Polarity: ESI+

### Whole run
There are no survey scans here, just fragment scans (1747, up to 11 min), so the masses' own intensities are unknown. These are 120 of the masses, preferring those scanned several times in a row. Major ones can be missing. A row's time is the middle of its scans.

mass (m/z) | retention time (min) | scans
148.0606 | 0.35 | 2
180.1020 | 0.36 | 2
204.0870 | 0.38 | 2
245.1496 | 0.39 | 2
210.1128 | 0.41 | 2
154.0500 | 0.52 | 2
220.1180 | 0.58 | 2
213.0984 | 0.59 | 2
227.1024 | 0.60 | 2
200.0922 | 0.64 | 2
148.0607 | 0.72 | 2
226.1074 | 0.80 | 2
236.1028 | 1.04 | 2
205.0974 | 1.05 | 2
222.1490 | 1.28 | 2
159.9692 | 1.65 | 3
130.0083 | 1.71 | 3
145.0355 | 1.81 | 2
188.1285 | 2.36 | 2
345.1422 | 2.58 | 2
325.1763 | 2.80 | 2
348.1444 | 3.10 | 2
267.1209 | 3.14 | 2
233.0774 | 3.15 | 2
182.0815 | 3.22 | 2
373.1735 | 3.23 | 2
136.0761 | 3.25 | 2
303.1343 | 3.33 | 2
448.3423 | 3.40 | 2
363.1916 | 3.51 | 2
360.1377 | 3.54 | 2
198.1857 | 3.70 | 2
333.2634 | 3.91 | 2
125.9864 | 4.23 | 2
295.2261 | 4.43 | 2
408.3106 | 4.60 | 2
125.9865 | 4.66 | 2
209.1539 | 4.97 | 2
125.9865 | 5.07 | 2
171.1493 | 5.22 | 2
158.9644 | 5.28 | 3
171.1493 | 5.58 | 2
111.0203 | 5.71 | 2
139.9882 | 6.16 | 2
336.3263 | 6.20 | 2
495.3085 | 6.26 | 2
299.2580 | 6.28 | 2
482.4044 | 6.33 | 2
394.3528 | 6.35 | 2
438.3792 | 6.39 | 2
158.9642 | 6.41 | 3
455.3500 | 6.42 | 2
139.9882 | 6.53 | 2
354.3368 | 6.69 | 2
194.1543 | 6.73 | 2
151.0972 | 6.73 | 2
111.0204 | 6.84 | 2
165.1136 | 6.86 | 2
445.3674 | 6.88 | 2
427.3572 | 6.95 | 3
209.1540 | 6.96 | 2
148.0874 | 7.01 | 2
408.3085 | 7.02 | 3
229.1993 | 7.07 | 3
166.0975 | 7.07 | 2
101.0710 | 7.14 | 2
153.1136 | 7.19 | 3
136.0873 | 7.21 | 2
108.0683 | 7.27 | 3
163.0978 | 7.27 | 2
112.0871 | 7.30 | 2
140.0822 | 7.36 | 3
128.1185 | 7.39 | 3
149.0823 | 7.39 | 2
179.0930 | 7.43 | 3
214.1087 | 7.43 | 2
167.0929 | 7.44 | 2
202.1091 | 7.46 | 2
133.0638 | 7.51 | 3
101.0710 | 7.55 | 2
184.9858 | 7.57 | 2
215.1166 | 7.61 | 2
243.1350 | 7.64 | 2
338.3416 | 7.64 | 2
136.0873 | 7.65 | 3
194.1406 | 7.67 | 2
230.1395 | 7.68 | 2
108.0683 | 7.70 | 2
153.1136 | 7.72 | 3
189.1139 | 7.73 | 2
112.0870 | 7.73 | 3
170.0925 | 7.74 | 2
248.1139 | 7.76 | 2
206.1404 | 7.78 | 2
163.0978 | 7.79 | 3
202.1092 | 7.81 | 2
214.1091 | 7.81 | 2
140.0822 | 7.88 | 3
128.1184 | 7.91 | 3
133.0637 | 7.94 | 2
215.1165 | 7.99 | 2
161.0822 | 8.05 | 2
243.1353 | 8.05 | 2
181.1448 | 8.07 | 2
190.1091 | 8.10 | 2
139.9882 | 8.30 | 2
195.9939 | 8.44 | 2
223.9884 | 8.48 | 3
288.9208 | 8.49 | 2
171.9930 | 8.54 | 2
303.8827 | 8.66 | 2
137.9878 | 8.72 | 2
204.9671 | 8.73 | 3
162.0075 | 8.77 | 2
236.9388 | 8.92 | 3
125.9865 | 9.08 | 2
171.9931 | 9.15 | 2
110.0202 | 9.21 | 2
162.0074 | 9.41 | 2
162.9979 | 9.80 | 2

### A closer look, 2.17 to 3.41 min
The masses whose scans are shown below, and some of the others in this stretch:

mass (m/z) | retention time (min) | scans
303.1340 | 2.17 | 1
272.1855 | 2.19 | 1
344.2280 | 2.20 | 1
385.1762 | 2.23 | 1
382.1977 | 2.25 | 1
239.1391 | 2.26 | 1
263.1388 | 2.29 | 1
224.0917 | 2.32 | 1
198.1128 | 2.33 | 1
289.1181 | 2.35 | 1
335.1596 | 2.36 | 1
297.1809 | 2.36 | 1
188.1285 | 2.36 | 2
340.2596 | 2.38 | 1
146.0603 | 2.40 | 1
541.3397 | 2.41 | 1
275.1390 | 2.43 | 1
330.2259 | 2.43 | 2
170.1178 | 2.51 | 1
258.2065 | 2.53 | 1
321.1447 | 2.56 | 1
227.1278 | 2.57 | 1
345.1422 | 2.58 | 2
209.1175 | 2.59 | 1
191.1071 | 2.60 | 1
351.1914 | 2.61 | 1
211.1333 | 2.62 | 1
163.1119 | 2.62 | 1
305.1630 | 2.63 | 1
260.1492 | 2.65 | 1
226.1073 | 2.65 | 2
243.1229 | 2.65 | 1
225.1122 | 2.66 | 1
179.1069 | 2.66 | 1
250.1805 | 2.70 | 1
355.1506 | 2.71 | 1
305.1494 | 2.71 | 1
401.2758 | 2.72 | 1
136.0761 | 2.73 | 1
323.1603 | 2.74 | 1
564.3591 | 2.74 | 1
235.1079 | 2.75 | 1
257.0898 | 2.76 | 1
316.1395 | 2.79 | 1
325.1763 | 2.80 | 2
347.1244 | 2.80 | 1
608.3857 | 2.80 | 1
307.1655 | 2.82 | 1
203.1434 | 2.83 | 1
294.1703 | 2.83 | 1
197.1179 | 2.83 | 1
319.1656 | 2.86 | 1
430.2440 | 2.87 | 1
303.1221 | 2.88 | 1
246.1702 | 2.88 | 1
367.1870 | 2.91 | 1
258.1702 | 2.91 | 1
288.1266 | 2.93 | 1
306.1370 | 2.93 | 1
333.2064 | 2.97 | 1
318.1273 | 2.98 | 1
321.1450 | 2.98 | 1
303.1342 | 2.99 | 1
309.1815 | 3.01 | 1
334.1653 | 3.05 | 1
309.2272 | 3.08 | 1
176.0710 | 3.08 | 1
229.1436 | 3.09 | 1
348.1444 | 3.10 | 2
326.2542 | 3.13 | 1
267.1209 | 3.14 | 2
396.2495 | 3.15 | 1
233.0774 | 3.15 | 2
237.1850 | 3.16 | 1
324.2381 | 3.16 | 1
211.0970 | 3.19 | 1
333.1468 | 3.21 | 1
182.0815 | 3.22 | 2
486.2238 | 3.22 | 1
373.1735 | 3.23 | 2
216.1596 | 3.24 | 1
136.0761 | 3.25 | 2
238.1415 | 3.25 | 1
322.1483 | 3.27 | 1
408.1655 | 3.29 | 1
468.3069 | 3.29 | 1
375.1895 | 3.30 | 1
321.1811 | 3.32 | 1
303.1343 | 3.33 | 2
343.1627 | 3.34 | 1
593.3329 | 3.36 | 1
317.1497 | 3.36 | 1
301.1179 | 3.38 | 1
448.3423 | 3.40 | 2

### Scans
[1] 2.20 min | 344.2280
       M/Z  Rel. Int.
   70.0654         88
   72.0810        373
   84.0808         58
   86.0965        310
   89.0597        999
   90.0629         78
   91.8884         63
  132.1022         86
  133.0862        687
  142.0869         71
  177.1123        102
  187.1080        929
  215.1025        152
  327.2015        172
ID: Composition C14H34NO8+; not identified further. Likely class: Organooxygen compounds. This scan alone may not settle the call.
Fragment ions: 89.0597 = C4H9O2+ | 133.0862 = C6H13O3+ | 177.1123 = C8H17O4+ | 327.2015 = C14H31O8+

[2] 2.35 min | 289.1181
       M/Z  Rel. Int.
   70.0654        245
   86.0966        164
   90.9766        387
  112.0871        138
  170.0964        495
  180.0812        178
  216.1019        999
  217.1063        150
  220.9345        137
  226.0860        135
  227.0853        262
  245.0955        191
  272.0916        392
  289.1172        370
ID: Likely formula C15H16N2O4 ([M+H]+, ion C15H17N2O4+). Likely class: Harmala alkaloids.
Fragment ions: 70.0654 = C4H8N+ | 86.0966 = C5H12N+ | 170.0964 = C12H12N+ | 180.0812 = C13H10N+ | 216.1019 = C13H14NO2+ | 226.0860 = C14H12NO2+ | 272.0916 = C15H14NO4+ | 289.1172 = C15H17N2O4+ precursor
Chance of each structure for C15H16N2O4 [M+H]+: O=C(O)CCC1NC(C(=O)O)Cc2c1[nH]c1ccccc21 0.50 | O=C(O)CCC1(C(=O)O)NCCc2c1[nH]c1ccccc21 0.05 | not listed 0.45

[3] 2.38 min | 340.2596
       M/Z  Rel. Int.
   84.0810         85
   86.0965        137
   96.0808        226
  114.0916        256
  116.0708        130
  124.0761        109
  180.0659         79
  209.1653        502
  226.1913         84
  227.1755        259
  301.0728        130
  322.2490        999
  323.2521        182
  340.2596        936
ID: Likely formula C18H33N3O3 ([M+H]+, ion C18H34N3O3+).
Fragment ions: 84.0810 = C5H10N+ | 86.0965 = C5H12N+ | 96.0808 = C6H10N+ | 114.0916 = C6H12NO+ | 116.0708 = C5H10NO2+ | 124.0761 = C7H10NO+ | 180.0659 = C9H10NO3+ | 209.1653 = C12H21N2O+ | 226.1913 = C12H24N3O+ | 227.1755 = C12H23N2O2+ | 322.2490 = C18H32N3O2+ | 340.2596 = C18H34N3O3+ precursor
Chance of each structure: O=C1CCCCCNC(=O)CCCCCNC(=O)CCCCCN1 as [M+H]+ 0.52 | 6-[6-(6-aminohexanoylamino)hexanoylamino]hexanoic acid, NCCCCCC(=O)NCCCCCC(=O)NCCCCCC(=O)O as [M+H-H2O]+ 0.04 | not listed 0.44

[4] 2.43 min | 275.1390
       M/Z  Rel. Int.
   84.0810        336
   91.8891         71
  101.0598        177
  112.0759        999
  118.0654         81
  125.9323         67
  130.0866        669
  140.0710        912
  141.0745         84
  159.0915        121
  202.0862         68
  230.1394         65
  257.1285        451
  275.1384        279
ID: Likely formula C15H18N2O3 ([M+H]+, ion C15H19N2O3+).
Fragment ions: 84.0810 = C5H10N+ | 101.0598 = C5H9O2+ | 112.0759 = C6H10NO+ | 118.0654 = C8H8N+ | 130.0866 = C6H12NO2+ | 140.0710 = C7H10NO2+ | 159.0915 = C10H11N2+ | 202.0862 = C12H12NO2+ | 257.1285 = C15H17N2O2+ | 275.1384 = C15H19N2O3+ precursor
Chance of each structure for C15H18N2O3 [M+H]+: O=C(O)CCCCNCC(=O)c1c[nH]c2ccccc12 (in silico) 0.10 | not listed 0.90

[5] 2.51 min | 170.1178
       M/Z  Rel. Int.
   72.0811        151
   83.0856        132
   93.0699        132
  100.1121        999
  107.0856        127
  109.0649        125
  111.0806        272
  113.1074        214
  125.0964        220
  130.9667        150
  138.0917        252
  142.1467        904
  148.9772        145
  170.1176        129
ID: Composition C9H16NO2+; not identified further. May be an in-source fragment.
Fragment ions: 72.0811 = C4H10N+ | 83.0856 = C6H11+ | 93.0699 = C7H9+ | 100.1121 = C6H14N+ | 107.0856 = C8H11+ | 109.0649 = C7H9O+ | 111.0806 = C7H11O+ | 125.0964 = C8H13O+ | 138.0917 = C8H12NO+ | 170.1176 = C9H16NO2+ precursor

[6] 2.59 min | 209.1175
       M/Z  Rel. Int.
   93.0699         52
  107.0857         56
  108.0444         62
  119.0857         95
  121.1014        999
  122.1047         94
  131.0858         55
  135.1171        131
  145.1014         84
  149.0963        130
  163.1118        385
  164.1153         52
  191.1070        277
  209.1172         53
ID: Composition C12H17O3+; not identified further.
Fragment ions: 93.0699 = C7H9+ | 107.0857 = C8H11+ | 119.0857 = C9H11+ | 121.1014 = C9H13+ | 131.0858 = C10H11+ | 135.1171 = C10H15+ | 145.1014 = C11H13+ | 149.0963 = C10H13O+ | 163.1118 = C11H15O+ | 191.1070 = C12H15O2+ | 209.1172 = C12H17O3+ precursor

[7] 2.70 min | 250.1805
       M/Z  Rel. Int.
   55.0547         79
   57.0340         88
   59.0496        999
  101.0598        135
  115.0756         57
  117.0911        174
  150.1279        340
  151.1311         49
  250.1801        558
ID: Composition C15H24NO2+; not identified further.
Fragment ions: 55.0547 = C4H7+ | 57.0340 = C3H5O+ | 59.0496 = C3H7O+ | 101.0598 = C5H9O2+ | 115.0756 = C6H11O2+ | 117.0911 = C6H13O2+ | 150.1279 = C10H16N+ | 250.1801 = C15H24NO2+ precursor

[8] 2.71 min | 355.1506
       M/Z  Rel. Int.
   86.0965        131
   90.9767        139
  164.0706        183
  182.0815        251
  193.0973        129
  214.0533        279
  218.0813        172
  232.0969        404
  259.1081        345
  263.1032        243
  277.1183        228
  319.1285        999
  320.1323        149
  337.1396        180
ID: Likely formula C16H22N2O7 ([M+H]+, ion C16H23N2O7+).
Fragment ions: 86.0965 = C5H12N+ | 164.0706 = C9H10NO2+ | 182.0815 = C9H12NO3+ | 193.0973 = C10H13N2O2+ | 218.0813 = C12H12NO3+ | 232.0969 = C13H14NO3+ | 259.1081 = C14H15N2O3+ | 263.1032 = C13H15N2O4+ | 277.1183 = C14H17N2O4+ | 319.1285 = C16H19N2O5+ | 337.1396 = C16H21N2O6+

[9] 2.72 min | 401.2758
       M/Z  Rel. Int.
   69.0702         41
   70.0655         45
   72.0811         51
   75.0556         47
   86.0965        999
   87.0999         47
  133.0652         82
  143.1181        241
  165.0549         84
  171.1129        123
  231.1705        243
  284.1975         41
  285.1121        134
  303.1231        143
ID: Likely formula C19H36N4O5 ([M+H]+, ion C19H37N4O5+).
Fragment ions: 69.0702 = C5H9+ | 70.0655 = C4H8N+ | 72.0811 = C4H10N+ | 75.0556 = C2H7N2O+ | 86.0965 = C5H12N+ | 133.0652 = C9H9O+ | 143.1181 = C7H15N2O+ | 165.0549 = C9H9O3+ | 171.1129 = C8H15N2O2+ | 231.1705 = C11H23N2O3+ | 284.1975 = C14H26N3O3+

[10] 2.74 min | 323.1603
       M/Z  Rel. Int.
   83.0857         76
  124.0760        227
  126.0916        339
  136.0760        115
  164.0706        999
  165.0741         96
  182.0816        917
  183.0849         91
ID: Tentative composition C16H23N2O5+.
Fragment ions: 83.0857 = C6H11+ | 124.0760 = C7H10NO+ | 126.0916 = C7H12NO+ | 136.0760 = C8H10NO+ | 164.0706 = C9H10NO2+ | 182.0816 = C9H12NO3+

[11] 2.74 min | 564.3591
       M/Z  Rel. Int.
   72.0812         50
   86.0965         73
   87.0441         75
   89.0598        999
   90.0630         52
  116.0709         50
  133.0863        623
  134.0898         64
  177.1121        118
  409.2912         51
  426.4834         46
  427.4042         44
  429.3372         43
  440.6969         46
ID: Composition C24H54NO13+; not identified further. Likely class: Organooxygen compounds.
Fragment ions: 87.0441 = C4H7O2+ | 89.0598 = C4H9O2+ | 133.0863 = C6H13O3+ | 177.1121 = C8H17O4+

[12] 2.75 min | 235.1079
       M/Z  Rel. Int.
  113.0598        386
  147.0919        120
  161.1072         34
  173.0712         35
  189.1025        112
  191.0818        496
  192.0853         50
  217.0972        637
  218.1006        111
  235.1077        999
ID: Composition C12H15N2O3+; not identified further.
Fragment ions: 113.0598 = C6H9O2+ | 147.0919 = C9H11N2+ | 161.1072 = C10H13N2+ | 173.0712 = C10H9N2O+ | 189.1025 = C11H13N2O+ | 191.0818 = C10H11N2O2+ | 217.0972 = C12H13N2O2+ | 235.1077 = C12H15N2O3+ precursor

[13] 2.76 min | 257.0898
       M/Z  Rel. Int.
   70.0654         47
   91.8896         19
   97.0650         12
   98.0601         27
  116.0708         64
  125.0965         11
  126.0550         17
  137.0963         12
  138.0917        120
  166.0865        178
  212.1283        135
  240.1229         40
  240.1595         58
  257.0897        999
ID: [M+Na]+ of C12H14N2O3; best candidate, uncertain: 4-(2-hydroxyethyl)-6,7-dimethyl-1H-quinoxaline-2,3-dione, Cc1cc2[nH]c(=O)c(=O)n(CCO)c2cc1C. This ion alone may not settle the call.
Fragment ions: 70.0654 = C4H8N+ | 97.0650 = C6H9O+ | 98.0601 = C5H8NO+ | 116.0708 = C5H10NO2+ | 125.0965 = C8H13O+ | 126.0550 = C6H8NO2+ | 137.0963 = C9H13O+ | 138.0917 = C8H12NO+ | 166.0865 = C9H12NO2+ | 257.0897 = C12H14N2NaO3+ precursor

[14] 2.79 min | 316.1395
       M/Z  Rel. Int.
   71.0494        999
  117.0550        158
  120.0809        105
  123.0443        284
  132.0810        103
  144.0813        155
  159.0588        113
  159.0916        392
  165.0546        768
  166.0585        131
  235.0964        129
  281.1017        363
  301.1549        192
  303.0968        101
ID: Likely formula C14H18O7 ([M+NH4]+, ion C14H22NO7+).
Fragment ions: 71.0494 = C4H7O+ | 117.0550 = C5H9O3+ | 123.0443 = C7H7O2+ | 165.0546 = C9H9O3+ | 235.0964 = C13H15O4+ | 281.1017 = C14H17O6+

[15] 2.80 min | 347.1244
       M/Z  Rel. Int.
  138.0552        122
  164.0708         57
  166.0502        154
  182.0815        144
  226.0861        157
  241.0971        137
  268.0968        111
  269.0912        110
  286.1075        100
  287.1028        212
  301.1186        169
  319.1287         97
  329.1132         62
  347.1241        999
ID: Likely formula C17H18N2O6 ([M+H]+, ion C17H19N2O6+).
Fragment ions: 138.0552 = C7H8NO2+ | 164.0708 = C9H10NO2+ | 166.0502 = C8H8NO3+ | 182.0815 = C9H12NO3+ | 226.0861 = C14H12NO2+ | 241.0971 = C14H13N2O2+ | 268.0968 = C16H14NO3+ | 286.1075 = C16H16NO4+ | 287.1028 = C15H15N2O4+ | 301.1186 = C16H17N2O4+ | 319.1287 = C16H19N2O5+ | 329.1132 = C17H17N2O5+ | 347.1241 = C17H19N2O6+ precursor

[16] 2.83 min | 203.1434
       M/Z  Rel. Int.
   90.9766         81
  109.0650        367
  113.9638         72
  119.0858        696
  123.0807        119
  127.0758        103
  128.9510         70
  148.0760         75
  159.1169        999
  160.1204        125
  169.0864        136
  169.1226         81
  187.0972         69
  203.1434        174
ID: Composition C14H19O+; not identified further. This scan alone may not settle the call.
Fragment ions: 109.0650 = C7H9O+ | 119.0858 = C9H11+ | 123.0807 = C8H11O+ | 159.1169 = C12H15+ | 203.1434 = C14H19O+ precursor

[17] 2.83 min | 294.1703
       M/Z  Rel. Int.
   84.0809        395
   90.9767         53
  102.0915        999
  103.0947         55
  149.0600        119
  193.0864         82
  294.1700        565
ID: Composition C16H24NO4+; not identified further.
Fragment ions: 84.0809 = C5H10N+ | 102.0915 = C5H12NO+ | 149.0600 = C9H9O2+ | 193.0864 = C11H13O3+ | 294.1700 = C16H24NO4+ precursor

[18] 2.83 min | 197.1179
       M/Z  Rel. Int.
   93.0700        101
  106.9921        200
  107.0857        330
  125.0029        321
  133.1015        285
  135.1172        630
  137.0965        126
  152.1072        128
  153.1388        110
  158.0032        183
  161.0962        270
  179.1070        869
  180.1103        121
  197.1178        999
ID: [M+H]+ of C11H16O3. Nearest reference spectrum Loliolide, CC1(C)CC(O)CC2(C)OC(=O)C=C12; the fit is partial, so an isomer is as likely. Class: Organoheterocyclic compounds / Benzofurans.
Fragment ions: 93.0700 = C7H9+ | 107.0857 = C8H11+ | 133.1015 = C10H13+ | 135.1172 = C10H15+ | 137.0965 = C9H13O+ | 161.0962 = C11H13O+ | 179.1070 = C11H15O2+ | 197.1178 = C11H17O3+ precursor

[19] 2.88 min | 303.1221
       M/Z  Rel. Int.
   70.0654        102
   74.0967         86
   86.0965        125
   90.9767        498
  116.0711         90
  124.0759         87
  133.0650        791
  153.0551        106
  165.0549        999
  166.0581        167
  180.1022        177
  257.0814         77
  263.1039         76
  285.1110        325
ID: Losses from the precursor: H2O to 285.1110. Fragments with one fitting formula: 153.0551 C8H9O3+, 124.0759 C7H10NO+, 116.0711 C5H10NO2+, 86.0965 C5H12N+, 74.0967 C4H12N+, 70.0654 C4H8N+. No confident formula. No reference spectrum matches.

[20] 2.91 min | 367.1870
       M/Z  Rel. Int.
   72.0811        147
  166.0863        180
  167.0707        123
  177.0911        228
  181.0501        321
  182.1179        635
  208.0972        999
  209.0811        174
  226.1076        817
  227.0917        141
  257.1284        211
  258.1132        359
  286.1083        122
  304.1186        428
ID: Tentative composition C18H27N2O6+. This scan alone may not settle the call.
Fragment ions: 72.0811 = C4H10N+ | 166.0863 = C9H12NO2+ | 167.0707 = C9H11O3+ | 177.0911 = C11H13O2+ | 181.0501 = C9H9O4+ | 182.1179 = C10H16NO2+ | 208.0972 = C11H14NO3+ | 209.0811 = C11H13O4+ | 226.1076 = C11H16NO4+ | 227.0917 = C11H15O5+ | 257.1284 = C15H17N2O2+ | 258.1132 = C15H16NO3+ | 286.1083 = C16H16NO4+ | 304.1186 = C16H18NO5+

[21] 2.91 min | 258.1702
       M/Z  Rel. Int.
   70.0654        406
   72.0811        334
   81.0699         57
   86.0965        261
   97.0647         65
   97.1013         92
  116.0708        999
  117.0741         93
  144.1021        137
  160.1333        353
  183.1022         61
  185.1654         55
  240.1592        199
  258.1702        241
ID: Composition C13H24NO4+; not identified further. Likely class: Carboxylic acids and derivatives.
Fragment ions: 70.0654 = C4H8N+ | 72.0811 = C4H10N+ | 81.0699 = C6H9+ | 86.0965 = C5H12N+ | 97.0647 = C6H9O+ | 97.1013 = C7H13+ | 116.0708 = C5H10NO2+ | 144.1021 = C7H14NO2+ | 160.1333 = C8H18NO2+ | 183.1022 = C10H15O3+ | 240.1592 = C13H22NO3+ | 258.1702 = C13H24NO4+ precursor

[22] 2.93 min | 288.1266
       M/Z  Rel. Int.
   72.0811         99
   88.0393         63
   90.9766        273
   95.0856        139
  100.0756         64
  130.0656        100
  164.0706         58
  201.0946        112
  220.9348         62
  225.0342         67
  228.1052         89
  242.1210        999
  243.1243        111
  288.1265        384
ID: Tentative composition C13H22NO4S+.
Fragment ions: 72.0811 = C4H10N+ | 88.0393 = C3H6NO2+ | 95.0856 = C7H11+ | 100.0756 = C5H10NO+ | 130.0656 = C9H8N+ | 164.0706 = C9H10NO2+ | 201.0946 = C10H17O2S+ | 228.1052 = C11H18NO2S+ | 242.1210 = C12H20NO2S+ | 288.1265 = C13H22NO4S+ precursor

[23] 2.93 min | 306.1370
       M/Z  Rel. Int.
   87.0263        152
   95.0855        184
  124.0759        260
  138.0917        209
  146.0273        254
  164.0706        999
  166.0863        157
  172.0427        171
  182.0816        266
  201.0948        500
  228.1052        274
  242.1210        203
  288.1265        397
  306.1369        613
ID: Likely formula C13H23NO5S ([M+H]+, ion C13H24NO5S+).
Fragment ions: 87.0263 = C4H7S+ | 95.0855 = C7H11+ | 124.0759 = C7H10NO+ | 138.0917 = C8H12NO+ | 146.0273 = C5H8NO2S+ | 164.0706 = C9H10NO2+ | 166.0863 = C9H12NO2+ | 172.0427 = C7H10NO2S+ | 182.0816 = C9H12NO3+ | 201.0948 = C10H17O2S+ | 228.1052 = C11H18NO2S+ | 242.1210 = C12H20NO2S+ | 288.1265 = C13H22NO4S+ | 306.1369 = C13H24NO5S+ precursor

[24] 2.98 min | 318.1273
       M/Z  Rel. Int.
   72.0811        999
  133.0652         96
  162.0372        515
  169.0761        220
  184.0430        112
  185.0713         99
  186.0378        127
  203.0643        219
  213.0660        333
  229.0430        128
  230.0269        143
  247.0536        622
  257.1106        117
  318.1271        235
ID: Likely formula C16H19N3O2S ([M+H]+, ion C16H20N3O2S+).
Fragment ions: 72.0811 = C4H10N+ | 133.0652 = C9H9O+ | 162.0372 = C9H8NS+ | 169.0761 = C11H9N2+ | 184.0430 = C8H10NO2S+ | 185.0713 = C11H9N2O+ | 186.0378 = C11H8NS+ | 203.0643 = C11H11N2S+ | 213.0660 = C12H9N2O2+ | 229.0430 = C12H9N2OS+ | 230.0269 = C12H8NO2S+ | 247.0536 = C12H11N2O2S+ | 257.1106 = C15H17N2S+ | 318.1271 = C16H20N3O2S+ precursor

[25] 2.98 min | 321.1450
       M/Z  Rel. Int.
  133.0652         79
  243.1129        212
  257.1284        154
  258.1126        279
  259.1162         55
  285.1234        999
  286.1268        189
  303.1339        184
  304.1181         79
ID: Likely formula C16H20N2O5 ([M+H]+, ion C16H21N2O5+).
Fragment ions: 133.0652 = C9H9O+ | 243.1129 = C14H15N2O2+ | 257.1284 = C15H17N2O2+ | 258.1126 = C15H16NO3+ | 285.1234 = C16H17N2O3+ | 303.1339 = C16H19N2O4+ | 304.1181 = C16H18NO5+

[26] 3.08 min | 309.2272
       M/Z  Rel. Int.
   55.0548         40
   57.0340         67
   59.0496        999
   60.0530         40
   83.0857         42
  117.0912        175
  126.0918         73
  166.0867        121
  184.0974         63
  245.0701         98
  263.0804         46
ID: Likely formula C15H32O6 ([M+H]+, ion C15H33O6+). Likely class: Organooxygen compounds.
Fragment ions: 55.0548 = C4H7+ | 57.0340 = C3H5O+ | 59.0496 = C3H7O+ | 83.0857 = C6H11+ | 117.0912 = C6H13O2+

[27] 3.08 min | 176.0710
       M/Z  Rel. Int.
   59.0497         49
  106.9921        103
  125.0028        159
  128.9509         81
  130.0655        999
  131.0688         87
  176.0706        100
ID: [M+H]+ of C10H9NO2, probably Indole-3-acetic acid, O=C(O)Cc1c[nH]c2ccccc12. Likely class: Indoles and derivatives.
Fragment ions: 130.0655 = C9H8N+ indolylmethyl (quinolinium) | 176.0706 = C10H10NO2+ precursor
Chance of each structure for C10H9NO2 [M+H]+: Indole-3-acetic acid, O=C(O)Cc1c[nH]c2ccccc12 0.80 | not listed 0.20

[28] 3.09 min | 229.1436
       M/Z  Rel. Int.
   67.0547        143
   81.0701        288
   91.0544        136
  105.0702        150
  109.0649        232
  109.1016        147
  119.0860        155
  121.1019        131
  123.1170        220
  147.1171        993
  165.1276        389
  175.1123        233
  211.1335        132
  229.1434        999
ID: [M+H]+ of C12H20O4. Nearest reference: FA 12:2;O2; the fit is partial. Class: fatty acid.
Fragment ions: 67.0547 = C5H7+ | 81.0701 = C6H9+ | 91.0544 = C7H7+ | 105.0702 = C8H9+ | 109.0649 = C7H9O+ | 109.1016 = C8H13+ | 119.0860 = C9H11+ | 121.1019 = C9H13+ | 123.1170 = C9H15+ | 147.1171 = C11H15+ | 165.1276 = C11H17O+ | 175.1123 = C12H15O+ | 229.1434 = C12H21O4+ precursor

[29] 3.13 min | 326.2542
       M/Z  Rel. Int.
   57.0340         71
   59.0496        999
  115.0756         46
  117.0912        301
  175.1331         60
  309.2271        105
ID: Elutes with scan 26, and together they fit one molecule, C15H32O6, as [M+H]+ there and [M+NH4]+ here. [M+NH4]+ of C15H32O6; best candidate, uncertain: PPG (5), CC(O)COC(C)COC(C)COC(C)COC(C)CO. Likely class: Organooxygen compounds.
Fragment ions: 57.0340 = C3H5O+ | 59.0496 = C3H7O+ | 115.0756 = C6H11O2+ | 117.0912 = C6H13O2+ | 175.1331 = C9H19O3+ | 309.2271 = C15H33O6+
Chance of each structure for C15H32O6 [M+NH4]+: PPG (5), CC(O)COC(C)COC(C)COC(C)COC(C)CO 0.70 | OCCCOCCCOCCCOCCCOCCCO 0.09 | CC(O)COCC(C)OC(C)COCC(C)OC(C)CO 0.03 | not listed 0.18

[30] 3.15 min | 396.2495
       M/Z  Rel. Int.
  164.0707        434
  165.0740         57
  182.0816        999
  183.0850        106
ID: C20H34N3O5+ fits the precursor's mass; [M+H]+ of C20H33N3O5. Structure not assigned.
Fragment ions: 164.0707 = C9H10NO2+ | 182.0816 = C9H12NO3+

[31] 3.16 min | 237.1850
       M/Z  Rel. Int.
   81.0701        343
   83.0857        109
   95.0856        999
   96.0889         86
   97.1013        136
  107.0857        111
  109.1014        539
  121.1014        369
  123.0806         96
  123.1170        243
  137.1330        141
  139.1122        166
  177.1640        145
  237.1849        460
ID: Composition C15H25O2+; not identified further.
Fragment ions: 81.0701 = C6H9+ | 83.0857 = C6H11+ | 95.0856 = C7H11+ | 97.1013 = C7H13+ | 107.0857 = C8H11+ | 109.1014 = C8H13+ | 121.1014 = C9H13+ | 123.0806 = C8H11O+ | 123.1170 = C9H15+ | 137.1330 = C10H17+ | 139.1122 = C9H15O+ | 177.1640 = C13H21+ | 237.1849 = C15H25O2+ precursor

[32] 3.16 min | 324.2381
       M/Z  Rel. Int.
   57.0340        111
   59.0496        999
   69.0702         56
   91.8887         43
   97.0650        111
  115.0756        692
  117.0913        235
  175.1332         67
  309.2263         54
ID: Likely formula C15H30O6 ([M+NH4]+, ion C15H34NO6+).
Fragment ions: 57.0340 = C3H5O+ | 59.0496 = C3H7O+ | 69.0702 = C5H9+ | 97.0650 = C6H9O+ | 115.0756 = C6H11O2+ | 117.0913 = C6H13O2+ | 175.1332 = C9H19O3+

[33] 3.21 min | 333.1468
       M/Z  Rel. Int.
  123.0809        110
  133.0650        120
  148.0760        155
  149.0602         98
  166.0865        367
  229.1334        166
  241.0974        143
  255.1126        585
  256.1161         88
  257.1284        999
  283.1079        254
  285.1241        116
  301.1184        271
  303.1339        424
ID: Fragments with one fitting formula: 166.0865 C9H12NO2+, 123.0809 C8H11O+. No confident formula. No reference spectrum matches.

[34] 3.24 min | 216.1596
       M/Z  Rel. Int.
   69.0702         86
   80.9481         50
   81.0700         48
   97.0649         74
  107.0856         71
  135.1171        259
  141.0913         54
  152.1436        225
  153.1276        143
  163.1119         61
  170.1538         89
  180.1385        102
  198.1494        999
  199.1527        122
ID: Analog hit: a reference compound | CCCC(C)CC(CN)CC(=O)O | [M+H]+ | delta +27.9949 | +CO. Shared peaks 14, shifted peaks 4. Likely C11H21NO3, observed as [M+H]+. The formula is firmer than the structure.
Fragment ions: 69.0702 = C5H9+ | 81.0700 = C6H9+ | 97.0649 = C6H9O+ | 107.0856 = C8H11+ | 135.1171 = C10H15+ | 152.1436 = C10H18N+ | 153.1276 = C10H17O+ | 163.1119 = C11H15O+ | 170.1538 = C10H20NO+ | 180.1385 = C11H18NO+ | 198.1494 = C11H20NO2+

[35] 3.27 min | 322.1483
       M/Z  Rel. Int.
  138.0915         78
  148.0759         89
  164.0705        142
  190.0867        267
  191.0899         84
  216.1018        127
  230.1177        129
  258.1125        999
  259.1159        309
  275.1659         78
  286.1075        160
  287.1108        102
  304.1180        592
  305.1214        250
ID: Losses from the precursor: H2O + NH3 to 287.1108. Fragments with one fitting formula: 138.0915 C8H12NO+. No confident formula. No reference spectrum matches.

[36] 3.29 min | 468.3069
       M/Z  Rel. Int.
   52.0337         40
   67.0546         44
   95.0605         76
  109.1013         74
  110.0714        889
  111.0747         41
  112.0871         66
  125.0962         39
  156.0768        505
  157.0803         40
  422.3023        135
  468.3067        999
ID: Likely formula C24H41N3O6 ([M+H]+, ion C24H42N3O6+).
Fragment ions: 67.0546 = C5H7+ | 95.0605 = C5H7N2+ | 109.1013 = C8H13+ | 110.0714 = C5H8N3+ | 112.0871 = C5H10N3+ | 125.0962 = C8H13O+ | 156.0768 = C6H10N3O2+ | 422.3023 = C23H40N3O4+ | 468.3067 = C24H42N3O6+ precursor

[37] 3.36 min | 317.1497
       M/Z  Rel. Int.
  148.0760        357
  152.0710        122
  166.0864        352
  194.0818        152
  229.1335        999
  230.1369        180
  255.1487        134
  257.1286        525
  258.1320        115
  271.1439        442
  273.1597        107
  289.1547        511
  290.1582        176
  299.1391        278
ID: Likely formula C17H20N2O4 ([M+H]+, ion C17H21N2O4+).
Fragment ions: 148.0760 = C9H10NO+ | 152.0710 = C8H10NO2+ | 166.0864 = C9H12NO2+ | 194.0818 = C10H12NO3+ | 229.1335 = C14H17N2O+ | 255.1487 = C16H19N2O+ | 257.1286 = C15H17N2O2+ | 271.1439 = C16H19N2O2+ | 273.1597 = C16H21N2O2+ | 289.1547 = C16H21N2O3+ | 299.1391 = C17H19N2O3+

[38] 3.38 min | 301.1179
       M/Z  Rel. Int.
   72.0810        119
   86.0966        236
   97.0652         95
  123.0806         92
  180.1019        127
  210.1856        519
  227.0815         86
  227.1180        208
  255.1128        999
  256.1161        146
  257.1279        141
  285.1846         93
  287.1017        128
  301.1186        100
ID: Tentative composition C16H17N2O4+.
Fragment ions: 72.0810 = C4H10N+ | 97.0652 = C6H9O+ | 123.0806 = C8H11O+ | 180.1019 = C10H14NO2+ | 227.0815 = C13H11N2O2+ | 227.1180 = C14H15N2O+ | 255.1128 = C15H15N2O2+ | 257.1279 = C15H17N2O2+ | 301.1186 = C16H17N2O4+ precursor

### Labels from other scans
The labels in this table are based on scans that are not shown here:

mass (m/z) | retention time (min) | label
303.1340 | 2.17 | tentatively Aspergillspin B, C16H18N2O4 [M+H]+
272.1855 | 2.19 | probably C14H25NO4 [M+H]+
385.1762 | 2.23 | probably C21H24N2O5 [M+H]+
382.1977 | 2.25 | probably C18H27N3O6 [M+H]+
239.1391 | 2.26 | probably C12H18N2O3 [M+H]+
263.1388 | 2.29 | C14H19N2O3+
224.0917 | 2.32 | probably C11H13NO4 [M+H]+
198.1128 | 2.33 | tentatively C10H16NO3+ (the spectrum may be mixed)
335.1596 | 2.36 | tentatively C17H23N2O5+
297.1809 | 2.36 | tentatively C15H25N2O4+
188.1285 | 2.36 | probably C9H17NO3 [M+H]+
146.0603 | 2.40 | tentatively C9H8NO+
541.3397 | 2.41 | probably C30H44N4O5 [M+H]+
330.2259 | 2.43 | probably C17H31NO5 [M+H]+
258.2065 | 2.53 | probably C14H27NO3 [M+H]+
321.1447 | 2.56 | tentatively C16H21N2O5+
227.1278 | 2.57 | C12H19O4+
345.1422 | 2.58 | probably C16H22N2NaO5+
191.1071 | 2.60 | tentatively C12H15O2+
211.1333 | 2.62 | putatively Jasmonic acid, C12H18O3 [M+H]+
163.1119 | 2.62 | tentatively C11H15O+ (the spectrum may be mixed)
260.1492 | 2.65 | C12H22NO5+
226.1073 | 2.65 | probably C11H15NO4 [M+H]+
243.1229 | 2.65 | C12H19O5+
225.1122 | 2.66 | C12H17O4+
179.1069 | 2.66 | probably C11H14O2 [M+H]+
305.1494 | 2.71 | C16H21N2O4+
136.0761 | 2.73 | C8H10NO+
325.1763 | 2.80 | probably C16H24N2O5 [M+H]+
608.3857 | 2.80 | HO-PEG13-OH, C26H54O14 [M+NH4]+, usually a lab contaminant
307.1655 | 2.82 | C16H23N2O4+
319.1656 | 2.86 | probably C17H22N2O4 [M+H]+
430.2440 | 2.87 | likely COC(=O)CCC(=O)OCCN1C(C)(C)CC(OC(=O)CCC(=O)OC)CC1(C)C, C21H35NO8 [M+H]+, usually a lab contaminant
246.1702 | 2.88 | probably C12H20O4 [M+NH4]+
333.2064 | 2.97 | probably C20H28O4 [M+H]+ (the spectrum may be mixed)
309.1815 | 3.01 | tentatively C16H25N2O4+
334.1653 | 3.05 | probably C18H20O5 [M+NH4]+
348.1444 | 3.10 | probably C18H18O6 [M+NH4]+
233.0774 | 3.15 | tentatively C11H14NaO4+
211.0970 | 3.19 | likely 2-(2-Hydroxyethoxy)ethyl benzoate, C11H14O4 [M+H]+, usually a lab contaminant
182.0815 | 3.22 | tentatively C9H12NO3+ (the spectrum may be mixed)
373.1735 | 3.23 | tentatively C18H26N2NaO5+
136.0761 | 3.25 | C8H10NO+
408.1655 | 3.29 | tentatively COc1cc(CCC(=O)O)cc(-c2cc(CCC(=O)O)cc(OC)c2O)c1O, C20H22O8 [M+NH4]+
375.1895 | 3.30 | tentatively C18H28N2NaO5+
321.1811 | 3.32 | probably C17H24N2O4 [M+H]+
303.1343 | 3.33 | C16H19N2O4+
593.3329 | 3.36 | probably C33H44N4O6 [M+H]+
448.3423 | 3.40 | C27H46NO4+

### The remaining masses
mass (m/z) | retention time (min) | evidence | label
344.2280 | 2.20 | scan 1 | probably C14H34NO8+
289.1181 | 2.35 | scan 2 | probably C15H16N2O4 [M+H]+
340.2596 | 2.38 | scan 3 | probably C18H33N3O3 [M+H]+
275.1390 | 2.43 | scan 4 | probably C15H18N2O3 [M+H]+
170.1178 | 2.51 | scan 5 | C9H16NO2+
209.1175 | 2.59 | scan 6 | C12H17O3+
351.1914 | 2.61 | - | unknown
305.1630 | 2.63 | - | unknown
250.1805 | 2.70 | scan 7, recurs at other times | C15H24NO2+ (perhaps background, or a peak's tail)
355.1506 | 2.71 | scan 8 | probably C16H22N2O7 [M+H]+
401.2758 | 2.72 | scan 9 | probably C19H36N4O5 [M+H]+
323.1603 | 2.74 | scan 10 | tentatively C16H23N2O5+
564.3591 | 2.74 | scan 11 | C24H54NO13+
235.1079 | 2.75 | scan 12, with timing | probably [M+H]+ of the molecule that gives 257.0898 (C12H14N2O3)
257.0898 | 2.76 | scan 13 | tentatively 4-(2-hydroxyethyl)-6,7-dimethyl-1H-quinoxaline-2,3-dione, C12H14N2O3 [M+Na]+
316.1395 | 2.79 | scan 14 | probably C14H18O7 [M+NH4]+
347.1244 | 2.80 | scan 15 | probably C17H18N2O6 [M+H]+
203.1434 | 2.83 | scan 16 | probably C14H19O+
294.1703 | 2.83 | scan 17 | C16H24NO4+
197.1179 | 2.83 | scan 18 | tentatively Loliolide or an isomer, C11H16O3 [M+H]+
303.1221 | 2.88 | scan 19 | unknown
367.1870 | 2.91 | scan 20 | tentatively C18H27N2O6+
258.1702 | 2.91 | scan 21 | C13H24NO4+
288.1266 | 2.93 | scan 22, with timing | probably [M+H-H2O]+ of the molecule that gives 306.1370 (C13H23NO5S)
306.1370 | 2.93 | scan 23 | probably C13H23NO5S [M+H]+
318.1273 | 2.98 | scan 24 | probably C16H19N3O2S [M+H]+
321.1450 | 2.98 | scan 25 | probably C16H20N2O5 [M+H]+
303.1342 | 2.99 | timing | probably [M+H-H2O]+ of the molecule that gives 321.1450 (C16H20N2O5)
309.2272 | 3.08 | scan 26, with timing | probably [M+H]+ of the molecule that gives 326.2542 (tentatively PPG (5)), usually a lab contaminant
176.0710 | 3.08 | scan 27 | likely Indole-3-acetic acid, C10H9NO2 [M+H]+
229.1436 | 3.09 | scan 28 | tentatively FA 12:2;O2 or an isomer, C12H20O4 [M+H]+
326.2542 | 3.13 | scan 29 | tentatively PPG (5), C15H32O6 [M+NH4]+, usually a lab contaminant
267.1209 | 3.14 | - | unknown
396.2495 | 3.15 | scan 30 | probably C20H33N3O5 [M+H]+
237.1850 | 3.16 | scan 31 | C15H25O2+
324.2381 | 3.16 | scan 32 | probably C15H30O6 [M+NH4]+
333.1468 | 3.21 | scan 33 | unknown
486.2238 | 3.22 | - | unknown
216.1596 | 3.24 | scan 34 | probably C11H21NO3 [M+H]+
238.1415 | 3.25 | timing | probably [M+Na]+ of the molecule that gives 216.1596 (C11H21NO3)
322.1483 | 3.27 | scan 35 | unknown
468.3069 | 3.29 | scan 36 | probably C24H41N3O6 [M+H]+
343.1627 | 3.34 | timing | probably [M+Na]+ of the molecule that gives 321.1811 (C17H24N2O4)
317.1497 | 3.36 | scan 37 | probably C17H20N2O4 [M+H]+
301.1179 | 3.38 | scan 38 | tentatively C16H17N2O4+

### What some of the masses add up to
- At 2.76 min, 2 masses probably come from one molecule, tentatively 4-(2-hydroxyethyl)-6,7-dimethyl-1H-quinoxaline-2,3-dione (C12H14N2O3): 257.0898 [M+Na]+ and 235.1079 [M+H]+.
- At 2.93 min, 2 masses probably come from one molecule, C13H23NO5S: 306.1370 [M+H]+ and 288.1266 [M+H-H2O]+.
- At 2.98 min, 2 masses probably come from one molecule, C16H20N2O5: 321.1450 [M+H]+ and 303.1342 [M+H-H2O]+.
- At 3.13 min, 2 masses probably come from one molecule, tentatively PPG (5) (C15H32O6), usually a lab contaminant: 326.2542 [M+NH4]+ and 309.2272 [M+H]+.
- At 3.24 min, 2 masses probably come from one molecule, C11H21NO3: 216.1596 [M+H]+ and 238.1415 [M+Na]+.
- At 3.32 min, 2 masses probably come from one molecule, C17H24N2O4: 321.1811 [M+H]+ and 343.1627 [M+Na]+.